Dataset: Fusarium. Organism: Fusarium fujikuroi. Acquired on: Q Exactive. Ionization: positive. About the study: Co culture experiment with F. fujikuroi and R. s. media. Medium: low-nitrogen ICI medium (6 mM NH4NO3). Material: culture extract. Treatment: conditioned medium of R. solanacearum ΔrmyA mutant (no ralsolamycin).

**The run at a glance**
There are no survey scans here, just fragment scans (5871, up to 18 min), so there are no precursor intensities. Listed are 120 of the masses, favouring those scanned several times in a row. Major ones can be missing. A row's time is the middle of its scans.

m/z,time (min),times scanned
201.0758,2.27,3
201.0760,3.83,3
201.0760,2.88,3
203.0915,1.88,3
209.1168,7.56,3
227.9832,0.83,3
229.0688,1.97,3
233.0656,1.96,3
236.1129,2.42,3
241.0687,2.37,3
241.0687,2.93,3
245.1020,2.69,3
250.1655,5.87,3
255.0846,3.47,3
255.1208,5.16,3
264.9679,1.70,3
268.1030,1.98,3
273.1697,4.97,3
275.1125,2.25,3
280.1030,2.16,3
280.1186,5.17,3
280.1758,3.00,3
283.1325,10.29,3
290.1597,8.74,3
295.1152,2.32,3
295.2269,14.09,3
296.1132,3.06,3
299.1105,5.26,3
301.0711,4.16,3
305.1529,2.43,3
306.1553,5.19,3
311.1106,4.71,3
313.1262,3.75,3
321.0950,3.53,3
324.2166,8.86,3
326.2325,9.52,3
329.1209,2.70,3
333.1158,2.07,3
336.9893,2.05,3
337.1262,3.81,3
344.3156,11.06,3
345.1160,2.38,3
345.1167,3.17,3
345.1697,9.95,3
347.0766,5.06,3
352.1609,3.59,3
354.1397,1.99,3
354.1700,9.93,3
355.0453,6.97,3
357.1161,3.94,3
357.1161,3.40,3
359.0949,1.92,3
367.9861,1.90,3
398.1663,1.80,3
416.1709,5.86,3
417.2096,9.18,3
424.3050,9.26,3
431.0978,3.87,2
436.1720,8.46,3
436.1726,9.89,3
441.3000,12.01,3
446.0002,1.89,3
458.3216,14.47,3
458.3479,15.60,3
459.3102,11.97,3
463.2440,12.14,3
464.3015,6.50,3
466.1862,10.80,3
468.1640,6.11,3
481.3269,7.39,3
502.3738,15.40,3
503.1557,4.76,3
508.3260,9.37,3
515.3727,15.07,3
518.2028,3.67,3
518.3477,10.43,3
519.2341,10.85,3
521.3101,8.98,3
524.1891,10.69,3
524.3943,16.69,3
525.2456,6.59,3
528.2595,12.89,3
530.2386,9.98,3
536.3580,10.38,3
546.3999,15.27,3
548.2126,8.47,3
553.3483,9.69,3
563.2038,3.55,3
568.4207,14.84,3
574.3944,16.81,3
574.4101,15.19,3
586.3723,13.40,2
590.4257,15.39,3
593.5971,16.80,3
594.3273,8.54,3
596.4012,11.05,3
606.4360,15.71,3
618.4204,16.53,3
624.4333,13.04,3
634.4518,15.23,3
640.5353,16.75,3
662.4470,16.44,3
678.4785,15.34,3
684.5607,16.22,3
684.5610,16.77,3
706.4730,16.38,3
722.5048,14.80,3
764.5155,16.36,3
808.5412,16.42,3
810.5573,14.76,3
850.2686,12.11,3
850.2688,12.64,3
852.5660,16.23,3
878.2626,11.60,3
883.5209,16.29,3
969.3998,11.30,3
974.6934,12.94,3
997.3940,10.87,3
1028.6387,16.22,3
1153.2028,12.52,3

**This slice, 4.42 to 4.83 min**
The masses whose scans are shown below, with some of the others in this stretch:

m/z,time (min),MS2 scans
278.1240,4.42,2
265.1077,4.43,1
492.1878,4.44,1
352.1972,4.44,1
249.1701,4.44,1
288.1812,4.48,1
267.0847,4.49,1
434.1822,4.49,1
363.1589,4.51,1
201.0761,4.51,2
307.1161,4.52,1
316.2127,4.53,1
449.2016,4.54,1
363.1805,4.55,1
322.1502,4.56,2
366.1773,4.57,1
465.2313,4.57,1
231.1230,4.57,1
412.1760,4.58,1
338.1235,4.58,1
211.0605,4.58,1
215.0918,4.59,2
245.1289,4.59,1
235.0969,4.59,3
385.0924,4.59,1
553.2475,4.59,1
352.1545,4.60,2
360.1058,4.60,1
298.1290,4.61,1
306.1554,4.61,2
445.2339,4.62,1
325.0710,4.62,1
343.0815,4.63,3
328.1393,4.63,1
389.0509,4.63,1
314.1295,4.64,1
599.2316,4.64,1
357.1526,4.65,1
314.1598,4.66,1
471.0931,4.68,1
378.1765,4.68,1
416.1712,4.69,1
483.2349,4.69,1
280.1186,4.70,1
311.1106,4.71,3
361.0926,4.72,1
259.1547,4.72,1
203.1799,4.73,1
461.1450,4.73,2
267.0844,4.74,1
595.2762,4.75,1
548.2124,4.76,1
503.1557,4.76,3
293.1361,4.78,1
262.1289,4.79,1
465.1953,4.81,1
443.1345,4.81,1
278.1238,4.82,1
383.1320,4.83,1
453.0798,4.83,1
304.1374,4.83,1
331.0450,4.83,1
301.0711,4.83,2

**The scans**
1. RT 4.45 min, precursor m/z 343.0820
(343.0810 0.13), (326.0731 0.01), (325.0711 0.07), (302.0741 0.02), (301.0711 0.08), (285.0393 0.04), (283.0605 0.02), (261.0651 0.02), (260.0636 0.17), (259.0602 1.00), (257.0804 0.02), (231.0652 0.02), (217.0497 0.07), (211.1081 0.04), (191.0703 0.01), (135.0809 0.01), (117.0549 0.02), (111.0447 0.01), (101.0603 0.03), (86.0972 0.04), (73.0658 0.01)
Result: Assigned product ions: 325.0711 C18H13O6+, 301.0711 C16H13O6+, 285.0393 C15H9O6+, 259.0602 C14H11O5+, 217.0497 C12H9O4+. Best ion formula, uncertain: C18H15O7+.
Chance of each structure for C18H14O7 [M+H]+: CC(=O)c1c(Cc2cc(O)cc(=O)o2)cc2cc(O)cc(O)c2c1O 17% | CC(=O)Cc1cc(=O)c2c(Cc3cc(O)cc(=O)o3)cc(O)cc2o1 (in silico) 3% | not listed 80%

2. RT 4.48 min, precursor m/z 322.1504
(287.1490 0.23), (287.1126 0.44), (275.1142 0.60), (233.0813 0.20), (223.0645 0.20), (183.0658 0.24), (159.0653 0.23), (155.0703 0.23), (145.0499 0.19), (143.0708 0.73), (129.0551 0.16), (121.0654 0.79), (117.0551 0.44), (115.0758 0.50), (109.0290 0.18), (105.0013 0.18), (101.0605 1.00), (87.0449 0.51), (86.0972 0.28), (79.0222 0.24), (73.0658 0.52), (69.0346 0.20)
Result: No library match. Ranked ion formulas (unconfirmed): C13H24NO8+ 0.49. By mass alone: 143.0708 C7H11O3+, 121.0654 C8H9O+, 101.0605 C5H9O2+, 87.0449 C4H7O2+, 73.0658 C4H9O+.

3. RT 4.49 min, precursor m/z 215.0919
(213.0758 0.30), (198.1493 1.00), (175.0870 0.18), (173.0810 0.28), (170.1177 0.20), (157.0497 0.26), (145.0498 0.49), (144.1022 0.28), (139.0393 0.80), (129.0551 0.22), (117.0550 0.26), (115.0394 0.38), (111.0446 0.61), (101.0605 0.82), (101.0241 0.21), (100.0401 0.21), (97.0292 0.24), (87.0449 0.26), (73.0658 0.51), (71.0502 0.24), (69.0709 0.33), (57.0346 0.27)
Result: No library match. No confident formula. Losses from the precursor: C2H2O to 173.0810. By mass alone: 139.0393 C7H7O3+, 115.0394 C5H7O3+, 111.0446 C6H7O2+, 101.0605 C5H9O2+, 73.0658 C4H9O+.

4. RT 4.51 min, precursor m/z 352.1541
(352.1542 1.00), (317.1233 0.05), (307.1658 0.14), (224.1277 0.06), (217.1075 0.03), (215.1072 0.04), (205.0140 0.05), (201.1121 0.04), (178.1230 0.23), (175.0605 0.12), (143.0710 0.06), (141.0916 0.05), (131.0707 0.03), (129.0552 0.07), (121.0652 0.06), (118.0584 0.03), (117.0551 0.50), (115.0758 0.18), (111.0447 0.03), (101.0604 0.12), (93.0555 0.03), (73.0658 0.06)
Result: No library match. No confident formula. By mass alone: 143.0710 C7H11O3+, 129.0552 C6H9O3+, 117.0551 C5H9O3+, 115.0758 C6H11O2+, 101.0604 C5H9O2+.

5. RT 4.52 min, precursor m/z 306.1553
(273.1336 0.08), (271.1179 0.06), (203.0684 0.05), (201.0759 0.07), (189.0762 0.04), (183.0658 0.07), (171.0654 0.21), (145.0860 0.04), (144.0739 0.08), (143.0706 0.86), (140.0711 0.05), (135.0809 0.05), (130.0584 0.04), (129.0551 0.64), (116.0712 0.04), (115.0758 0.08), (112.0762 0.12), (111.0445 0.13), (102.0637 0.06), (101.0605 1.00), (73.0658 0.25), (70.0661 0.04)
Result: Best ion formula, uncertain: C13H24NO7+.

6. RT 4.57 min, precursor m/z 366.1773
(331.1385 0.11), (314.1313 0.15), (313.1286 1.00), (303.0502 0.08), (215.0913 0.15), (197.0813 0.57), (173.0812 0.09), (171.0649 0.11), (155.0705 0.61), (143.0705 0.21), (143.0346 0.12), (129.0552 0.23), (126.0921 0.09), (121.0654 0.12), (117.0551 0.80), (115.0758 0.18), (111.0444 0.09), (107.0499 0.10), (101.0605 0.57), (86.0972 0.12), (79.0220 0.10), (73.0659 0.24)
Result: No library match. Ranked ion formulas (unconfirmed): C15H28NO9+ 0.22. By mass alone: 129.0552 C6H9O3+, 117.0551 C5H9O3+, 115.0758 C6H11O2+, 101.0605 C5H9O2+, 86.0972 C5H12N+.

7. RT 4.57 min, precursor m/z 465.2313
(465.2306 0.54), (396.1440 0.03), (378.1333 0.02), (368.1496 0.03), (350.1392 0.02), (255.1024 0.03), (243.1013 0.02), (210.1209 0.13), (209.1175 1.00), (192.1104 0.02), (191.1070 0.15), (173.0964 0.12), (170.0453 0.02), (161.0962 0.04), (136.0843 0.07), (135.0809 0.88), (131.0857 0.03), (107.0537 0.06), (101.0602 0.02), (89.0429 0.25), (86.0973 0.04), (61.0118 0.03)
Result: Fragment formulas: 209.1175 C12H17O3+, 191.1070 C12H15O2+, 173.0964 C12H13O+, 135.0809 C9H11O+, 107.0537 C4H11OS+, 89.0429 C4H9S+. Best ion formula, uncertain: C25H37O6S+.

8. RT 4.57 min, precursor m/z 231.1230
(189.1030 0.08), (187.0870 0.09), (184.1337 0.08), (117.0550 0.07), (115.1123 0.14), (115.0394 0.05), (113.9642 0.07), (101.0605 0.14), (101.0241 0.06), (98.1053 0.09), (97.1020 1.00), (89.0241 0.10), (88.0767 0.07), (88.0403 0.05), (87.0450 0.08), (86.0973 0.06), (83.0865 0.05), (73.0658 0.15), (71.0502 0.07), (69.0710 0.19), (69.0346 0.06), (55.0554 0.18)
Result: Best ion formula, uncertain: C11H19O5+. This spectrum alone may not be enough to confirm it.

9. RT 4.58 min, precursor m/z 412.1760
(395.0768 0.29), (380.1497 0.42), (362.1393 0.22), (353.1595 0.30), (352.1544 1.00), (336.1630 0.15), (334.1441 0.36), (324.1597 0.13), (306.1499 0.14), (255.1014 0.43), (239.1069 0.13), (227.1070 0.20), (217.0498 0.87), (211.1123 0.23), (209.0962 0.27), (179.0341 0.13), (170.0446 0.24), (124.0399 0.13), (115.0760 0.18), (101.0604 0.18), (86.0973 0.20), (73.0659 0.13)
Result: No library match. Ranked ion formulas (unconfirmed): C23H26NO6+ 0.74. The first would be C23H25NO6 as [M+H]+. Losses from the precursor: C8H13NO5 to 209.0962. By mass alone: 124.0399 C6H6NO2+, 115.0760 C6H11O2+, 101.0604 C5H9O2+, 86.0973 C5H12N+. Often a marker: 86.0973 (leucine or isoleucine immonium); isomers are possible.

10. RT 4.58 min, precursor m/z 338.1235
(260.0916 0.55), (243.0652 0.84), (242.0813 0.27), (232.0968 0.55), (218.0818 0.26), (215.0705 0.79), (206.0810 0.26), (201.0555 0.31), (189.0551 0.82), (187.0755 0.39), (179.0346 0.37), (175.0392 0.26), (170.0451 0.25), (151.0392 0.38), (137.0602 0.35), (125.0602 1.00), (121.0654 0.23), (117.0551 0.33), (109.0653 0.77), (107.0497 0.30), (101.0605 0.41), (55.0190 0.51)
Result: Ion C16H20NO7+, likely [M+H]+ of C16H19NO7; structure open.

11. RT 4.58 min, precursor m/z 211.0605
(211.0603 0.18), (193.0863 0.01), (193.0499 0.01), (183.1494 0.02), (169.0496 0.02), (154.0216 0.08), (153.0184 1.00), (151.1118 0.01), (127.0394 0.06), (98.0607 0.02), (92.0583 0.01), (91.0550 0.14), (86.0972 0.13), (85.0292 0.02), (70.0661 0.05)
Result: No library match. No confident formula. By mass alone: 127.0394 C6H7O3+, 91.0550 C7H7+.

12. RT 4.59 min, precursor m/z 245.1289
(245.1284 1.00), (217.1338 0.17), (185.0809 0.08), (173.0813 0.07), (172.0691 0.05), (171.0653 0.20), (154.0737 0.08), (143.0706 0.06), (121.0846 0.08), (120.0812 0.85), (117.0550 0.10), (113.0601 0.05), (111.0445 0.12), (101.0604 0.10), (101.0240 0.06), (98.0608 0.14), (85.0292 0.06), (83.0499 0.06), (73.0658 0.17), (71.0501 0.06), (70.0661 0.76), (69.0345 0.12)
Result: Ion C14H17N2O2+, likely [M+H]+ of C14H16N2O2; structure open.
Chance of each structure for C14H16N2O2 [M+H]+: cyclo(L-Phe-D-Pro), O=C1NC(Cc2ccccc2)C(=O)N2CCCC12 24% | not listed 76%

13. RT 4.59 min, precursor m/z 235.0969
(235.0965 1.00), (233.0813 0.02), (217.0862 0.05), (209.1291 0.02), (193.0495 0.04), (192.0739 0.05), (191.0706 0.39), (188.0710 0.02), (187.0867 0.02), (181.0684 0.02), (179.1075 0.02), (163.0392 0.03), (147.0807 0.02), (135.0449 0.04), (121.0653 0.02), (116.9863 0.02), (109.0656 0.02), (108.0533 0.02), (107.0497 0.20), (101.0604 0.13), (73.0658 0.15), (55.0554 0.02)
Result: Peaks explained: 217.0862 C13H13O3+, 193.0495 C10H9O4+, 191.0706 C11H11O3+, 107.0497 C7H7O+, 101.0604 C5H9O2+, 73.0658 C4H9O+. Composition C13H15O4+; not identified further.

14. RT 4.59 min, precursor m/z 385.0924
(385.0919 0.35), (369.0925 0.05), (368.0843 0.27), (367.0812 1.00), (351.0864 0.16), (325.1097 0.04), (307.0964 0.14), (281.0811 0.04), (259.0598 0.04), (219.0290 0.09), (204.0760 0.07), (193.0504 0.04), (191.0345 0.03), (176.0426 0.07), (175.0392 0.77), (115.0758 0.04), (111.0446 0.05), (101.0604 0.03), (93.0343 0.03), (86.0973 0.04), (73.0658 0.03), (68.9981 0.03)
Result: The ion is best explained as C20H17O8+.

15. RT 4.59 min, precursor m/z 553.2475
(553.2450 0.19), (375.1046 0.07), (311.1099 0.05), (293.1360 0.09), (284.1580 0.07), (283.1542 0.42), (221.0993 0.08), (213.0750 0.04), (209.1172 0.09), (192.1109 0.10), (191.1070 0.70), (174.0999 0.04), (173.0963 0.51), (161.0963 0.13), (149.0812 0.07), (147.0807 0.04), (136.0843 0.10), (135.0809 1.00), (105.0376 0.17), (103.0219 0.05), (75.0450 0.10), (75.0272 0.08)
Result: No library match. No confident formula. By mass alone: 135.0809 C9H11O+, 75.0450 C3H7O2+.

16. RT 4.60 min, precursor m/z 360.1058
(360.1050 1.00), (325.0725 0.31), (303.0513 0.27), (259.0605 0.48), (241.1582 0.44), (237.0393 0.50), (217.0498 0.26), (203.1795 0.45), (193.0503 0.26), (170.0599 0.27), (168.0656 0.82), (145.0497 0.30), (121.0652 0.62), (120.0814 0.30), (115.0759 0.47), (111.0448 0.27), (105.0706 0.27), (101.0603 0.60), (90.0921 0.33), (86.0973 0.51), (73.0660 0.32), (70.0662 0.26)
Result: Elutes with scan 10, and together they fit one molecule, C16H19NO7, as [M+H]+ there and [M+Na]+ here. Without that clue: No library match. Ranked ion formulas (unconfirmed): C16H19NNaO7+ 0.16. By mass alone: 121.0652 C8H9O+, 115.0759 C6H11O2+, 101.0603 C5H9O2+, 90.0921 C4H12NO+, 86.0973 C5H12N+. Often a marker: 86.0973 (leucine or isoleucine immonium); isomers are possible.

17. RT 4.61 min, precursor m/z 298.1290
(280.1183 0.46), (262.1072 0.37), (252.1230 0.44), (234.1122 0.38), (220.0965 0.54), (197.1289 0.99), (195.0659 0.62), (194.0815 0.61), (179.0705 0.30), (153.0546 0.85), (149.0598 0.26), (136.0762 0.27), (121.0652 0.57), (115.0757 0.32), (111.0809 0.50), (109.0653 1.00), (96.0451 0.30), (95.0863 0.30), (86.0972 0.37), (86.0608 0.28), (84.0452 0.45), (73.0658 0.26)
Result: Ion C14H20NO6+, likely [M+H]+ of C14H19NO6; structure open.

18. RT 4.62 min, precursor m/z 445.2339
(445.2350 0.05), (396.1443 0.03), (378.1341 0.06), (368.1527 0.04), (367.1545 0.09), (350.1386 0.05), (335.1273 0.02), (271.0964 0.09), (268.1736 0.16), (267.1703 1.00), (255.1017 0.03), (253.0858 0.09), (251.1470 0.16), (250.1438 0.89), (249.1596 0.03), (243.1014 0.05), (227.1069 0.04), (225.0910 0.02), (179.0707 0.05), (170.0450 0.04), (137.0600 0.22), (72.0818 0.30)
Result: [M+H]+ of C24H32N2O6; best candidate, uncertain: JBIR-94, COc1cc(CCC(=O)NCCCCNC(=O)CCc2ccc(O)c(OC)c2)ccc1O. Class: Phenols.
Chance of each structure for C24H32N2O6 [M+H]+: JBIR-94, COc1cc(CCC(=O)NCCCCNC(=O)CCc2ccc(O)c(OC)c2)ccc1O 67% | not listed 33%

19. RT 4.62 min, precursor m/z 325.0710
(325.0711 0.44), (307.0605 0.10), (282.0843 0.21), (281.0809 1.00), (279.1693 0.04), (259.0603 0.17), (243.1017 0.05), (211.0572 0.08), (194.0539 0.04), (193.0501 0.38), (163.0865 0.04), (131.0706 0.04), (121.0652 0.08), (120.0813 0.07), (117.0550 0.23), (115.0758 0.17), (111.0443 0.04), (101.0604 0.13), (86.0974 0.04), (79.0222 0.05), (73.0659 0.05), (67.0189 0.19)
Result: Best ion formula, uncertain: C18H13O6+. This ion alone may not settle the call.

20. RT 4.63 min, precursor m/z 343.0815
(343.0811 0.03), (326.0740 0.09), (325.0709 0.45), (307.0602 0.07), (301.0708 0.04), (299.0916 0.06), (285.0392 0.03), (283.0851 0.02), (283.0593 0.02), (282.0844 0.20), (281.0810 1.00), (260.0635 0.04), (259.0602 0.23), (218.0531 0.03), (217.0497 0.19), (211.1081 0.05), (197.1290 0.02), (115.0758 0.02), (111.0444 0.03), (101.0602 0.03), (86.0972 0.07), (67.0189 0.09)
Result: Fragments: 325.0709 C18H13O6+, 281.0810 C17H13O4+, 259.0602 C14H11O5+. Ion C18H15O7+, likely [M+H]+ of C18H14O7; structure open.

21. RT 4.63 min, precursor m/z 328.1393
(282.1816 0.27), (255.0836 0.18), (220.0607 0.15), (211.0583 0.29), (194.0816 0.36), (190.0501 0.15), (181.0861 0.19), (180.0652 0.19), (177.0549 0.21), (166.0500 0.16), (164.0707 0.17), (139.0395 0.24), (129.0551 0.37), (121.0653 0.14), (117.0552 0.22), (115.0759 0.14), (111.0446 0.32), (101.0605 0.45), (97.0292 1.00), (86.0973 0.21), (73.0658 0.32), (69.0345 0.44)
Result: Best ion formula, uncertain: C15H22NO7+.

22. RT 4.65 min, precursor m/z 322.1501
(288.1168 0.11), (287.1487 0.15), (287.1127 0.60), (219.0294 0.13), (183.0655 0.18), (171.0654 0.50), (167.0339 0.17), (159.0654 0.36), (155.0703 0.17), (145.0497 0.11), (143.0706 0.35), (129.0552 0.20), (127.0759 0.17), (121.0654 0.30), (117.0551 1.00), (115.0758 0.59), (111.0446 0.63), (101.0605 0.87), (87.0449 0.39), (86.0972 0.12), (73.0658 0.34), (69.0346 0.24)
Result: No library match. Ranked ion formulas (unconfirmed): C13H24NO8+ 0.75. By mass alone: 117.0551 C5H9O3+, 115.0758 C6H11O2+, 111.0446 C6H7O2+, 101.0605 C5H9O2+, 87.0449 C4H7O2+.

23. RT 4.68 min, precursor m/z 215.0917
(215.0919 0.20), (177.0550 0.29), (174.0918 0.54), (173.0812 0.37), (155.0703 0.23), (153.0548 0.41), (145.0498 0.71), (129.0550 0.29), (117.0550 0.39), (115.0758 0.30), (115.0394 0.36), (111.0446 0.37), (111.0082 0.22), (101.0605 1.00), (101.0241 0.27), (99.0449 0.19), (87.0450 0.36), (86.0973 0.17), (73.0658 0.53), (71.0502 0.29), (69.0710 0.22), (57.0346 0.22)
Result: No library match. No confident formula. Losses from the precursor: C2H2O to 173.0812, C2H4O2 to 155.0703. By mass alone: 117.0550 C5H9O3+, 115.0394 C5H7O3+, 111.0446 C6H7O2+, 101.0605 C5H9O2+, 73.0658 C4H9O+.

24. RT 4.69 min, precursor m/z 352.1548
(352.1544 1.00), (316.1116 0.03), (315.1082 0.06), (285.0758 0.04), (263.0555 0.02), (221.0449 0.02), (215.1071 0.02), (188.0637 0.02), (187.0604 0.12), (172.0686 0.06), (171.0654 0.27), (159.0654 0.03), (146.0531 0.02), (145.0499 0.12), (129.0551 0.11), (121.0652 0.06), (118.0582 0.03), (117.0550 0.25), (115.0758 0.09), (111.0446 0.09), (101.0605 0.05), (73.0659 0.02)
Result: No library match. No confident formula. By mass alone: 129.0551 C6H9O3+, 121.0652 C8H9O+, 117.0550 C5H9O3+, 115.0758 C6H11O2+, 111.0446 C6H7O2+.

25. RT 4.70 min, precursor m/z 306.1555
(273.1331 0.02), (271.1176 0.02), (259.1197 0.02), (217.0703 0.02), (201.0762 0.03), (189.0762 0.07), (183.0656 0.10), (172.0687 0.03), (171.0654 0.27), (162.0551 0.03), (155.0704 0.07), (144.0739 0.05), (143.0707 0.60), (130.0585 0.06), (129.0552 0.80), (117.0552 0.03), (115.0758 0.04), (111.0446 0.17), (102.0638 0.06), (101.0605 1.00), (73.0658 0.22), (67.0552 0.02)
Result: Best ion formula, uncertain: C13H24NO7+.

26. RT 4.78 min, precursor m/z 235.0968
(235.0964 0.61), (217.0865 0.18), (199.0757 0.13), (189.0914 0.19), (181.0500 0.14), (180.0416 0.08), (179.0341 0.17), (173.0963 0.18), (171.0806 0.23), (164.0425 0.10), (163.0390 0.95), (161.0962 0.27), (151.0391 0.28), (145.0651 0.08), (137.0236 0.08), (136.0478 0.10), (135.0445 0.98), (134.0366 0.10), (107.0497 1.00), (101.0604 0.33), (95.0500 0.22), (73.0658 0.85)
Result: Composition C13H15O4+; not identified further.

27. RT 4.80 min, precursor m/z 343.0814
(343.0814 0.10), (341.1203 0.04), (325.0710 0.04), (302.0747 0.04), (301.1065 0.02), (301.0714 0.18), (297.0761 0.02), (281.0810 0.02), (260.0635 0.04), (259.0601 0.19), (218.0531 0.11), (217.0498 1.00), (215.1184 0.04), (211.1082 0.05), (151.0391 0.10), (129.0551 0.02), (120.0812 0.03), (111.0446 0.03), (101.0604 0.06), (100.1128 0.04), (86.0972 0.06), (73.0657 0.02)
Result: Assigned ions: 301.0714 C16H13O6+, 259.0601 C14H11O5+, 217.0498 C12H9O4+, 151.0391 C8H7O3+. Best ion formula, uncertain: C18H15O7+.

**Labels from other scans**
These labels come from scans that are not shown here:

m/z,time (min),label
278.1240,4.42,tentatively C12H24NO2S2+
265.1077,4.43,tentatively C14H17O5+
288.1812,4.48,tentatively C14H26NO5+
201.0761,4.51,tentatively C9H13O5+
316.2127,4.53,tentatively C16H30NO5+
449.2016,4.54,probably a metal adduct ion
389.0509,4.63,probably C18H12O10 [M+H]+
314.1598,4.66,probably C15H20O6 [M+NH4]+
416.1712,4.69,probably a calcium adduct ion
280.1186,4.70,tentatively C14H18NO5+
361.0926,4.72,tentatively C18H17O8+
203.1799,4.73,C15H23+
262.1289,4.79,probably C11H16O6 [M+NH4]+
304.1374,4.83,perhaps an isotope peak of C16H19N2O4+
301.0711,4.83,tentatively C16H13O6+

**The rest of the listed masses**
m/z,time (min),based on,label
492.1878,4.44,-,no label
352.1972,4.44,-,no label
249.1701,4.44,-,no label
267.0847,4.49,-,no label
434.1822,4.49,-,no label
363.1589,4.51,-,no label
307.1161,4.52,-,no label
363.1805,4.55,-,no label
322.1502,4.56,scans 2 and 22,no label
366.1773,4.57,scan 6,no label
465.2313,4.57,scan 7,tentatively C25H37O6S+
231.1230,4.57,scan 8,tentatively C11H19O5+
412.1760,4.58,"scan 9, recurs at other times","no label (perhaps background, or a peak's tail)"
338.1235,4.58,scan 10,probably C16H19NO7 [M+H]+
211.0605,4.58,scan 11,no label
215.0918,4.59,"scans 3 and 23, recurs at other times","no label (perhaps background, or a peak's tail)"
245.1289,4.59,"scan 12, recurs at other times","probably C14H16N2O2 [M+H]+ (perhaps background, or a peak's tail)"
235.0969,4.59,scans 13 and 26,C13H15O4+
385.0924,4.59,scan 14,C20H17O8+
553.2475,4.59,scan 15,no label
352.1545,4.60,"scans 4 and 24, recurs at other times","no label (perhaps background, or a peak's tail)"
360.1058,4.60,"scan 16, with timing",probably [M+Na]+ of the molecule that gives 338.1235 (C16H19NO7)
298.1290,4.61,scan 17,probably C14H19NO6 [M+H]+
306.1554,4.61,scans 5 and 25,tentatively C13H24NO7+
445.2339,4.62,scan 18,"tentatively JBIR-94, C24H32N2O6 [M+H]+"
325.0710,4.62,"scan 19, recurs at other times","tentatively C18H13O6+ (perhaps background, or a peak's tail)"
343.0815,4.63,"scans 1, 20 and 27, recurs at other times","probably C18H14O7 [M+H]+ (perhaps background, or a peak's tail)"
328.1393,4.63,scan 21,tentatively C15H22NO7+
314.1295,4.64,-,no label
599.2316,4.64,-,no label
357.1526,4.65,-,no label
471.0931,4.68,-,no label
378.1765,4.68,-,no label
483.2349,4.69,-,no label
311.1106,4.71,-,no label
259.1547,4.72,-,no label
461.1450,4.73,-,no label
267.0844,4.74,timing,probably [M+Na]+ of the molecule that gives 262.1289 (C11H16O6)
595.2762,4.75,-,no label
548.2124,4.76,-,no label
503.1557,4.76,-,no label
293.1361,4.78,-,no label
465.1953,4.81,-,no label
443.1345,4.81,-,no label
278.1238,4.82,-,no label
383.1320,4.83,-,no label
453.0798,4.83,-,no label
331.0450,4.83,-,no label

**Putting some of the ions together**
- At 4.58 min, 2 masses probably come from one molecule, C16H19NO7: 338.1235 [M+H]+ and 360.1058 [M+Na]+.
- At 4.79 min, 2 masses probably come from one molecule, C11H16O6: 262.1289 [M+NH4]+ and 267.0844 [M+Na]+.